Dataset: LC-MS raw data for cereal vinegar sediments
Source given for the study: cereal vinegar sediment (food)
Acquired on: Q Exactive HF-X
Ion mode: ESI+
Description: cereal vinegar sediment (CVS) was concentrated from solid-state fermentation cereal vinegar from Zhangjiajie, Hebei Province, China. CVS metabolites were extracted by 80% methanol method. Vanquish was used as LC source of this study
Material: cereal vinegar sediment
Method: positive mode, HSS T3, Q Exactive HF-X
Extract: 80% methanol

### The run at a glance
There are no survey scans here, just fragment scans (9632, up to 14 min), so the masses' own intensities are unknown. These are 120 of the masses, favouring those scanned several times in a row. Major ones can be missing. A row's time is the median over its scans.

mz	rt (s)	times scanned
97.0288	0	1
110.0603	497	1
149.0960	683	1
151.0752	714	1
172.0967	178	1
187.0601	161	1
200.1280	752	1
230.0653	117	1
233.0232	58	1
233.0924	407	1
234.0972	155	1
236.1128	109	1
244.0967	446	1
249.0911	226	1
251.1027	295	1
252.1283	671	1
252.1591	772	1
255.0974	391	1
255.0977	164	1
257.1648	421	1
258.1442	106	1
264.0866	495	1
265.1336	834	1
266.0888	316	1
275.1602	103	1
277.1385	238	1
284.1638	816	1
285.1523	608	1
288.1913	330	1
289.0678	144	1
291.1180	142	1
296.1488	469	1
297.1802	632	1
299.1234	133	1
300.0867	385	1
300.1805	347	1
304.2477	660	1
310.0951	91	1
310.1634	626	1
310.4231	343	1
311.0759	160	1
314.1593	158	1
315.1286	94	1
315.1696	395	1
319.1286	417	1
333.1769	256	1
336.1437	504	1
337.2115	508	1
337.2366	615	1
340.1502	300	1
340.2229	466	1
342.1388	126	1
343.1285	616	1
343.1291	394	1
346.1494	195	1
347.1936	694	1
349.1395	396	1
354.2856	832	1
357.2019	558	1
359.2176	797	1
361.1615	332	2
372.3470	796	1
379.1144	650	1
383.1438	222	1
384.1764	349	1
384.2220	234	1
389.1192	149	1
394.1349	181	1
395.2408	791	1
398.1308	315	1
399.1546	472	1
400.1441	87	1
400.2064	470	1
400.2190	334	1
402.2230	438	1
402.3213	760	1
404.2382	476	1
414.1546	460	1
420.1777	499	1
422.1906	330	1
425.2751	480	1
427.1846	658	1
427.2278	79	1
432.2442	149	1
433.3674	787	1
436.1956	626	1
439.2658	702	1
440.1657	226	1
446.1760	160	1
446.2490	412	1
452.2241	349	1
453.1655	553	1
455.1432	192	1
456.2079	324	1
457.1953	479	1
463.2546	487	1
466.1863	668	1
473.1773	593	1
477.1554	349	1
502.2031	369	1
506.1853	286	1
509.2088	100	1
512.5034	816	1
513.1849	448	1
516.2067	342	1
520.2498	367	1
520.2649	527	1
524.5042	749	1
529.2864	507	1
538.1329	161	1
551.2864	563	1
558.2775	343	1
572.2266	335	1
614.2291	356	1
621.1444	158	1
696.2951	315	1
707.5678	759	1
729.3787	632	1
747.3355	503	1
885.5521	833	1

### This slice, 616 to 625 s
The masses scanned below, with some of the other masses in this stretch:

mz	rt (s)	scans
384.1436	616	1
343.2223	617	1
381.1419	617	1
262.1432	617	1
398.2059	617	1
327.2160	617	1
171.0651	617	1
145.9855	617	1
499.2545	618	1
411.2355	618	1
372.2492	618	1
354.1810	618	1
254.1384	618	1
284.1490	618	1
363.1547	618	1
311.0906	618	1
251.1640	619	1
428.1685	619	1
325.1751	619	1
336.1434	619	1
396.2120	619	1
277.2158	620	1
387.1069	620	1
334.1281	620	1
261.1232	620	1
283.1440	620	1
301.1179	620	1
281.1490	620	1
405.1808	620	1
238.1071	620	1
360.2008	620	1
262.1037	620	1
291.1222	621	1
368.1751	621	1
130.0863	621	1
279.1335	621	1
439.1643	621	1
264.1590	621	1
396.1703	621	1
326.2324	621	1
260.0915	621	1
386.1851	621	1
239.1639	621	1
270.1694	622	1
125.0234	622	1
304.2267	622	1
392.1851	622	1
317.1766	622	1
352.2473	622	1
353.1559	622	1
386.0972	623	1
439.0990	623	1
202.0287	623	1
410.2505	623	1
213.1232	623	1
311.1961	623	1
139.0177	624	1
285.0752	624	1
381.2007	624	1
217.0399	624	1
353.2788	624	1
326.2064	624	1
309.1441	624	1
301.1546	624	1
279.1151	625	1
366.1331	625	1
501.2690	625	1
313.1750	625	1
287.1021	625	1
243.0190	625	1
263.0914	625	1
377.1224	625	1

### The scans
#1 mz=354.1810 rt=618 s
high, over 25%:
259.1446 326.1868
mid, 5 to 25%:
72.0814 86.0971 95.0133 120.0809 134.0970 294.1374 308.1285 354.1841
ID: Losses from the precursor: CO to 326.1868. Ranked ion formulas (unconfirmed): C20H24N3O3+, score 0.87. The first would be C20H23N3O3 as [M+H]+. Under C20H24N3O3+: assigned ions: 326.1868 C19H24N3O2+, 259.1446 C15H19N2O2+, 134.0970 C9H12N+, 95.0133 C5H3O2+, 86.0971 C5H12N+, 72.0814 C4H10N+. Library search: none.

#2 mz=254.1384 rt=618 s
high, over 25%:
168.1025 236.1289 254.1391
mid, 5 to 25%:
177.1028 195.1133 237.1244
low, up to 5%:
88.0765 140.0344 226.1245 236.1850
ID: Peaks explained: 236.1289 C13H18NO3+, 168.1025 C9H14NO2+, 140.0344 C6H6NO3+, 88.0765 C4H10NO+. Ion formula C13H20NO4+; adduct and structure open.

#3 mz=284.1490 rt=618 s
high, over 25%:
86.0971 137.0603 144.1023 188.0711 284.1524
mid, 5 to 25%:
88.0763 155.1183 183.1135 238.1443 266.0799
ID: Losses from the precursor: CH2O2 to 238.1443. Fragment formulas: 238.1443 C13H20NO3+, 188.0711 C11H10NO2+, 144.1023 C7H14NO2+, 137.0603 C8H9O2+, 88.0763 C4H10NO+, 86.0971 C5H12N+. Best ion formula, uncertain: C14H22NO5+.

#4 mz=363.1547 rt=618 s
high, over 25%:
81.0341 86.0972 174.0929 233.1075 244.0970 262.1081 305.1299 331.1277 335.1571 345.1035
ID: Best ion formula, uncertain: C18H23N2O6+. Another ion of the same compound would help confirm this.

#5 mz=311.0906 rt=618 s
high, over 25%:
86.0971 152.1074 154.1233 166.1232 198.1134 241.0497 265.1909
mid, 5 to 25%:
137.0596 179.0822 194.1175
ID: Low-mass fragments fit 166.1232 C10H16NO+, 154.1233 C9H16NO+, 152.1074 C9H14NO+, 86.0971 C5H12N+. Commonly read as 86.0971 (leucine or isoleucine immonium), though other structures fit. Ranked ion formulas (unconfirmed): C10H19N2O7S+, score 0.16. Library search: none.

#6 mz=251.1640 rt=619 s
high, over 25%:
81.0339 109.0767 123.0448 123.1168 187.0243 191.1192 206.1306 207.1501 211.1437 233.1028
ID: Low-mass fragments fit 123.0448 C7H7O2+, 81.0339 C5H5O+. No formula scored well. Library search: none.

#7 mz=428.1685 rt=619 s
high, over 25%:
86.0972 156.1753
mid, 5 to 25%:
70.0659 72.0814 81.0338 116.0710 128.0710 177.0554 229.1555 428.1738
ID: Low-mass fragments fit 156.1753 C10H22N+, 128.0710 C6H10NO2+, 86.0972 C5H12N+, 72.0814 C4H10N+, 70.0659 C4H8N+. Commonly read as 86.0972 (leucine or isoleucine immonium), 70.0659 (proline immonium), though other structures fit. No formula scored well. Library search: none.

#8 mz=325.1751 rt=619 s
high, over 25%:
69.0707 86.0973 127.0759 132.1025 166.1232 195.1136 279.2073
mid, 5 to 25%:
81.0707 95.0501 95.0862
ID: Low-mass fragments fit 166.1232 C10H16NO+, 132.1025 C6H14NO2+, 127.0759 C7H11O2+, 86.0973 C5H12N+, 69.0707 C5H9+. Commonly read as 86.0973 (leucine or isoleucine immonium), though other structures fit. Ranked ion formulas (unconfirmed): C16H25N2O5+, score 0.21. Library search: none.

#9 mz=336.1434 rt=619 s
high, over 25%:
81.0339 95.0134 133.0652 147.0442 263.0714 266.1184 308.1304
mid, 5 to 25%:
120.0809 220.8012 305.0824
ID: Losses from the precursor: C8H13NO5 to 133.0652. Best ion formula, uncertain: C17H22NO6+. Another ion of the same compound would help confirm this.

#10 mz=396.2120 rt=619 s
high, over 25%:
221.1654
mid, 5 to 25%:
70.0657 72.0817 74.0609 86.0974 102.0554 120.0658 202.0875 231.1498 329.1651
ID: Low-mass fragments fit 120.0658 C4H10NO3+, 102.0554 C4H8NO2+, 74.0609 C3H8NO+, 70.0657 C4H8N+. No formula scored well. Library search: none.

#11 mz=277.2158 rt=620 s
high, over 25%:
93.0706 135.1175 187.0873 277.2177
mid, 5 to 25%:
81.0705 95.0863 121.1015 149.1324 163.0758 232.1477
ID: Low-mass fragments fit 135.1175 C10H15+, 121.1015 C9H13+, 95.0863 C7H11+, 93.0706 C7H9+, 81.0705 C6H9+. No formula scored well. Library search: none.

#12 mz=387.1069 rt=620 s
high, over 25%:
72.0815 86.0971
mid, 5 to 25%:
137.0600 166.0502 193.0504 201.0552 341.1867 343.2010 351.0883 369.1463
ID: Losses from the precursor: 2 H2O to 351.0883. Low-mass fragments fit 166.0502 C8H8NO3+, 86.0971 C5H12N+, 72.0815 C4H10N+. Commonly read as 86.0971 (leucine or isoleucine immonium), though other structures fit. No formula scored well. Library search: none.

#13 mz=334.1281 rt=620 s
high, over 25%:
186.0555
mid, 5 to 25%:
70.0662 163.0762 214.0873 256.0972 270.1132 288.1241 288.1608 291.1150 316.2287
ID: Peaks explained: 288.1241 C16H18NO4+, 270.1132 C16H16NO3+, 256.0972 C15H14NO3+, 214.0873 C13H12NO2+, 186.0555 C11H8NO2+, 163.0762 C10H11O2+. Ion formula C17H20NO6+; adduct and structure open.

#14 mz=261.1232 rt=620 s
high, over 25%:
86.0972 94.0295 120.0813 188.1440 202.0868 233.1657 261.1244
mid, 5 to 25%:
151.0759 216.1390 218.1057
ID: Assigned ions: 202.0868 C12H12NO2+, 151.0759 C9H11O2+, 120.0813 C8H10N+, 94.0295 C5H4NO+, 86.0972 C5H12N+. Tentatively cyclo(tyrosyl-prolyl), O=C1NC(Cc2ccc(O)cc2)C(=O)N2CCCC12 or a related isomer (C14H16N2O3, [M+H]+).

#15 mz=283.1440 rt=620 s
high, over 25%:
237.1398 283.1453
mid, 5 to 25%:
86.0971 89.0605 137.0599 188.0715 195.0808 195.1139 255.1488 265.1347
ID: Fragment formulas: 237.1398 C16H17N2+, 195.1139 C10H15N2O2+, 195.0808 C14H11O+, 188.0715 C11H10NO2+, 137.0599 C8H9O2+, 86.0971 C5H12N+. Ion formula C17H19N2O2+; adduct and structure open.

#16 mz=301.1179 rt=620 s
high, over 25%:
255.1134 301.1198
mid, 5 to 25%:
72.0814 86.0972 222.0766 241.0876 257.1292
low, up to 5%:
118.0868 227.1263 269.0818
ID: Peaks explained: 257.1292 C15H17N2O2+, 255.1134 C15H15N2O2+, 241.0876 C15H13O3+, 72.0814 C4H10N+. Ion formula C16H17N2O4+; adduct and structure open.

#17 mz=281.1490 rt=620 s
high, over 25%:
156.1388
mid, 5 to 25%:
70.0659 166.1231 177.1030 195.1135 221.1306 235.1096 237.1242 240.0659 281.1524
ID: Assigned product ions: 166.1231 C10H16NO+, 156.1388 C9H18NO+, 70.0659 C4H8N+. Best ion formula, uncertain: C14H21N2O4+.

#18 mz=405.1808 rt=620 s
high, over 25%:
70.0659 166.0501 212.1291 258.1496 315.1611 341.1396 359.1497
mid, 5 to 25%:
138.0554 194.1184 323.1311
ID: Low-mass fragments fit 138.0554 C7H8NO2+, 70.0659 C4H8N+. Commonly read as 70.0659 (proline immonium), though other structures fit. No formula scored well. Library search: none.

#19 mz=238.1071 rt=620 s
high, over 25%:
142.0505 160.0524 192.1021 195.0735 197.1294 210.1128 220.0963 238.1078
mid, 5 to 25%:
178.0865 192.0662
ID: Losses from the precursor: CO to 210.1128, CH2O2 to 192.1021, C2H6O to 192.0662, C2H4O2 to 178.0865. Fragments: 210.1128 C11H16NO3+, 192.1021 C11H14NO2+, 192.0662 C10H10NO3+, 142.0505 C6H8NO3+. Ion formula C12H16NO4+; adduct and structure open.

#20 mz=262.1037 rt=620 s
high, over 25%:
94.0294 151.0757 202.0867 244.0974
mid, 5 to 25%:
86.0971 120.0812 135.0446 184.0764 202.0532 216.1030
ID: Low-mass fragments fit 120.0812 C8H10N+, 94.0294 C5H4NO+, 86.0971 C5H12N+. No formula scored well. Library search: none.

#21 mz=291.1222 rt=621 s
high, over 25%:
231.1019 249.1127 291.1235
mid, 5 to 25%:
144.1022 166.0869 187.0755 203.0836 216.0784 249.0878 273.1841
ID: Losses from the precursor: C2H2O to 249.1127, C2H4O2 to 231.1019. Assigned ions: 249.1127 C14H17O4+, 231.1019 C14H15O3+. Best ion formula, uncertain: C16H19O5+.

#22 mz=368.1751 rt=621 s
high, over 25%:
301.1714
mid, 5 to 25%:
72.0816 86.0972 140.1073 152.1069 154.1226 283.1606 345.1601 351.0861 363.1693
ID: Low-mass fragments fit 140.1073 C8H14NO+, 86.0972 C5H12N+, 72.0816 C4H10N+. Commonly read as 86.0972 (leucine or isoleucine immonium), though other structures fit. No formula scored well. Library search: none.

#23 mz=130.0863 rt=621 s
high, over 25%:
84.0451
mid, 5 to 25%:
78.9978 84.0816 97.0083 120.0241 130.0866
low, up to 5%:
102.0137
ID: Losses from the precursor: CH2O2 to 84.0816, C2H6O to 84.0451. Best ion formula, uncertain: C6H12NO2+. Possibly formed in the source.

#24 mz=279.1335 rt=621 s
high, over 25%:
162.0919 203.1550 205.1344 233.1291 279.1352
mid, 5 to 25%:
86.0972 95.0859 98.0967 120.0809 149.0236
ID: Assigned product ions: 233.1291 C13H17N2O2+, 205.1344 C12H17N2O+. Ion C14H19N2O4+, likely [M+H]+ of C14H18N2O4; structure open.

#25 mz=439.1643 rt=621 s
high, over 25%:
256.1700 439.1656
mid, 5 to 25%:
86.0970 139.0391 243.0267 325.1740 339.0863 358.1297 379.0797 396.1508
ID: Low-mass fragments fit 86.0970 C5H12N+. Commonly read as 86.0970 (leucine or isoleucine immonium), though other structures fit. No formula scored well. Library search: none.

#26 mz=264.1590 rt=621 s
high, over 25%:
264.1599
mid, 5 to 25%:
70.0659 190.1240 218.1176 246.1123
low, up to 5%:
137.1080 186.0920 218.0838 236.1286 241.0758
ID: Losses from the precursor: C2H4 to 236.1286, C2H6O to 218.1176. Assigned product ions: 218.1176 C13H16NO2+, 190.1240 C12H16NO+, 70.0659 C4H8N+. Ion C15H22NO3+, likely [M+H]+ of C15H21NO3; structure open.

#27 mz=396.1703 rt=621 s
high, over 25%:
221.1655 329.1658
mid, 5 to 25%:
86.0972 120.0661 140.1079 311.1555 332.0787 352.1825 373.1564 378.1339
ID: Low-mass fragments fit 140.1079 C8H14NO+, 120.0661 C4H10NO3+, 86.0972 C5H12N+. Commonly read as 86.0972 (leucine or isoleucine immonium), though other structures fit. No formula scored well. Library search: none.

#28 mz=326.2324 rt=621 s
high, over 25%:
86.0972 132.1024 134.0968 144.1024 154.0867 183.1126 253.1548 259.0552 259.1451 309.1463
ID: Assigned ions: 144.1024 C7H14NO2+, 132.1024 C6H14NO2+, 86.0972 C5H12N+. Ion C18H32NO4+, likely [M+H]+ of C18H31NO4; structure open.

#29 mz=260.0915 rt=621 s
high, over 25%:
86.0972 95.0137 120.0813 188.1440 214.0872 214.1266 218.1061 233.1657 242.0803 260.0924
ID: Losses from the precursor: CH2O2 to 214.0872. Assigned product ions: 214.0872 C13H12NO2+, 120.0813 C8H10N+, 95.0137 C5H3O2+. Tentatively 2-(furan-2-carbonylamino)-3-phenylpropanoic acid, O=C(NC(Cc1ccccc1)C(=O)O)c1ccco1 or a related isomer (C14H13NO4, [M+H]+).
Possible structures for C14H13NO4 [M+H]+ (probability): 2-(furan-2-carbonylamino)-3-phenylpropanoic acid, O=C(NC(Cc1ccccc1)C(=O)O)c1ccco1 0.23; something else 0.77

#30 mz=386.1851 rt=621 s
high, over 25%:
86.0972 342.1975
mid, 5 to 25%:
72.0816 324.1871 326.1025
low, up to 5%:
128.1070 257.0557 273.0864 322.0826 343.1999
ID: Losses from the precursor: CO2 to 342.1975. Low-mass fragments fit 86.0972 C5H12N+, 72.0816 C4H10N+. Commonly read as 86.0972 (leucine or isoleucine immonium), though other structures fit. No formula scored well. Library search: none.

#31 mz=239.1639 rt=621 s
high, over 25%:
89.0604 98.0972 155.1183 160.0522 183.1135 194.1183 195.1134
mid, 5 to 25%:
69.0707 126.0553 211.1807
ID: Low-mass fragments fit 89.0604 C4H9O2+, 69.0707 C5H9+. Commonly read as 89.0604 (polyethylene glycol unit), though other structures fit. No formula scored well. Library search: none.

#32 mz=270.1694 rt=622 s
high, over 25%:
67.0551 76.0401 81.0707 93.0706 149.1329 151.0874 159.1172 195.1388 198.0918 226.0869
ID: Assigned ions: 149.1329 C11H17+, 76.0401 C2H6NO2+. Ion formula C14H24NO4+; adduct and structure open. Likely class: Carboxylic acids and derivatives.

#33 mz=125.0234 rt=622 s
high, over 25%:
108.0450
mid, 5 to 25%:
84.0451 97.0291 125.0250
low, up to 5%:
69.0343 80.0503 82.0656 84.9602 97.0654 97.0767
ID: Losses from the precursor: CO to 97.0291. Best ion formula, uncertain: C6H5O3+. This spectrum alone may not be enough to confirm it.

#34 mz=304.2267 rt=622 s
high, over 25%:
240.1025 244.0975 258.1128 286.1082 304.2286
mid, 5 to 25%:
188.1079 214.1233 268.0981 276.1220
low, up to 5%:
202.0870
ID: Probably not a sample metabolite as such: calcium adduct ion, CaC13H34N3O2+.

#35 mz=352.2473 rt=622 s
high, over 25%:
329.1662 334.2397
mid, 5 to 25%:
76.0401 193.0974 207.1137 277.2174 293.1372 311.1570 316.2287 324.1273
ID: Losses from the precursor: H2O to 334.2397, 2 H2O to 316.2287, C2H5NO2 to 277.2174. Fragment formulas: 334.2397 C20H32NO3+, 316.2287 C20H30NO2+, 277.2174 C18H29O2+, 76.0401 C2H6NO2+. Best ion formula, uncertain: C20H34NO4+. Some main peaks are unassigned, so the spectrum may be mixed.

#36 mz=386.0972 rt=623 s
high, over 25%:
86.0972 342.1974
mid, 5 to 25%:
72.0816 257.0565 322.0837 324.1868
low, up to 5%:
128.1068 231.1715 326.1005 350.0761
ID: Low-mass fragments fit 86.0972 C5H12N+, 72.0816 C4H10N+. Commonly read as 86.0972 (leucine or isoleucine immonium), though other structures fit. No formula scored well. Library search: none.

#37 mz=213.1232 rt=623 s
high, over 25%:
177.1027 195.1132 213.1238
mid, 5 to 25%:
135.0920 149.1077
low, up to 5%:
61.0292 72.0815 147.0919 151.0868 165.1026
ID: Fragment formulas: 195.1132 C10H15N2O2+, 177.1027 C10H13N2O+, 135.0920 C8H11N2+. Ion C10H17N2O3+, likely [M+H]+ of C10H16N2O3; structure open.
Possible structures for C10H16N2O3 [M+H]+ (probability): Cc1cnc(C)c(CC(O)C(O)CO)n1 (in silico) 0.08; 4-(5,6-dimethylpyrazin-2-yl)butane-1,2,3-triol, Cc1ncc(CC(O)C(O)CO)nc1C 0.07; Cc1cnc(CC(O)C(O)CO)c(C)n1 (in silico) 0.04; something else 0.81

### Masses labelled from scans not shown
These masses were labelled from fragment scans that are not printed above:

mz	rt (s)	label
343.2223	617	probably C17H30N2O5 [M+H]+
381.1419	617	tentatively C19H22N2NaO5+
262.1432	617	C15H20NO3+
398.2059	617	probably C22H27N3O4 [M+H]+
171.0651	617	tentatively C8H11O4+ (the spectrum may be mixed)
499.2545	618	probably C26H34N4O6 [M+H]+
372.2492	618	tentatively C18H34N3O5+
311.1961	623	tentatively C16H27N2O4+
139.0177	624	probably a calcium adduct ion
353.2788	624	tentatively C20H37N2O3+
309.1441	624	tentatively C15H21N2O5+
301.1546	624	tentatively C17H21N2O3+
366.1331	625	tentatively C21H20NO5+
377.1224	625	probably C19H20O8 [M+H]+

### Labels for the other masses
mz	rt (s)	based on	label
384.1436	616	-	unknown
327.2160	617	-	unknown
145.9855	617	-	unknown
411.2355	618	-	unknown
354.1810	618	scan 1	unknown
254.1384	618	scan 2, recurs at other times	C13H20NO4+ (perhaps background, or a peak's tail)
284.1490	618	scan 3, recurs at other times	tentatively C14H22NO5+ (perhaps background, or a peak's tail)
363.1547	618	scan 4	tentatively C18H23N2O6+
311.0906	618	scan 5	unknown
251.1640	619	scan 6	unknown
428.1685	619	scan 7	unknown
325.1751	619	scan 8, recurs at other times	unknown (perhaps background, or a peak's tail)
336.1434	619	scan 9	tentatively C17H22NO6+
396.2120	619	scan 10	unknown
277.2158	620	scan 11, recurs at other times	unknown (perhaps background, or a peak's tail)
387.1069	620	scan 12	unknown
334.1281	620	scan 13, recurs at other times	C17H20NO6+ (perhaps background, or a peak's tail)
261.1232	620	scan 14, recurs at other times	tentatively cyclo(tyrosyl-prolyl) or an isomer, C14H16N2O3 [M+H]+ (perhaps background, or a peak's tail)
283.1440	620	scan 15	C17H19N2O2+
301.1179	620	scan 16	C16H17N2O4+
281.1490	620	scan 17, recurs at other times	tentatively C14H21N2O4+ (perhaps background, or a peak's tail)
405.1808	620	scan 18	unknown
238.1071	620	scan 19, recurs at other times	C12H16NO4+ (perhaps background, or a peak's tail)
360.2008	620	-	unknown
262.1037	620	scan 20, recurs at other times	unknown (perhaps background, or a peak's tail)
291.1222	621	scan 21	tentatively C16H19O5+
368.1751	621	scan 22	unknown
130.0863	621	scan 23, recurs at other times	tentatively C6H12NO2+ (perhaps background, or a peak's tail)
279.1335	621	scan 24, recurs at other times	probably C14H18N2O4 [M+H]+ (perhaps background, or a peak's tail)
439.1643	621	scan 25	unknown
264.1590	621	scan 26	probably C15H21NO3 [M+H]+
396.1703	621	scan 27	unknown
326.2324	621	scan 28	probably C18H31NO4 [M+H]+
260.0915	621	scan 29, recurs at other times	tentatively 2-(furan-2-carbonylamino)-3-phenylpropanoic acid or an isomer, C14H13NO4 [M+H]+ (perhaps background, or a peak's tail)
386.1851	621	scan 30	unknown
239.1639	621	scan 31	unknown
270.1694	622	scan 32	C14H24NO4+
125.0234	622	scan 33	tentatively C6H5O3+
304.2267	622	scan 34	probably a calcium adduct ion
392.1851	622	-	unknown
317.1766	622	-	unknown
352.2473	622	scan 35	tentatively C20H34NO4+ (the spectrum may be mixed)
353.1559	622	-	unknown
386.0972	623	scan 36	unknown
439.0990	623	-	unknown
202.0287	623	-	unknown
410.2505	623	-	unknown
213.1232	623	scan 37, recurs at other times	probably C10H16N2O3 [M+H]+ (perhaps background, or a peak's tail)
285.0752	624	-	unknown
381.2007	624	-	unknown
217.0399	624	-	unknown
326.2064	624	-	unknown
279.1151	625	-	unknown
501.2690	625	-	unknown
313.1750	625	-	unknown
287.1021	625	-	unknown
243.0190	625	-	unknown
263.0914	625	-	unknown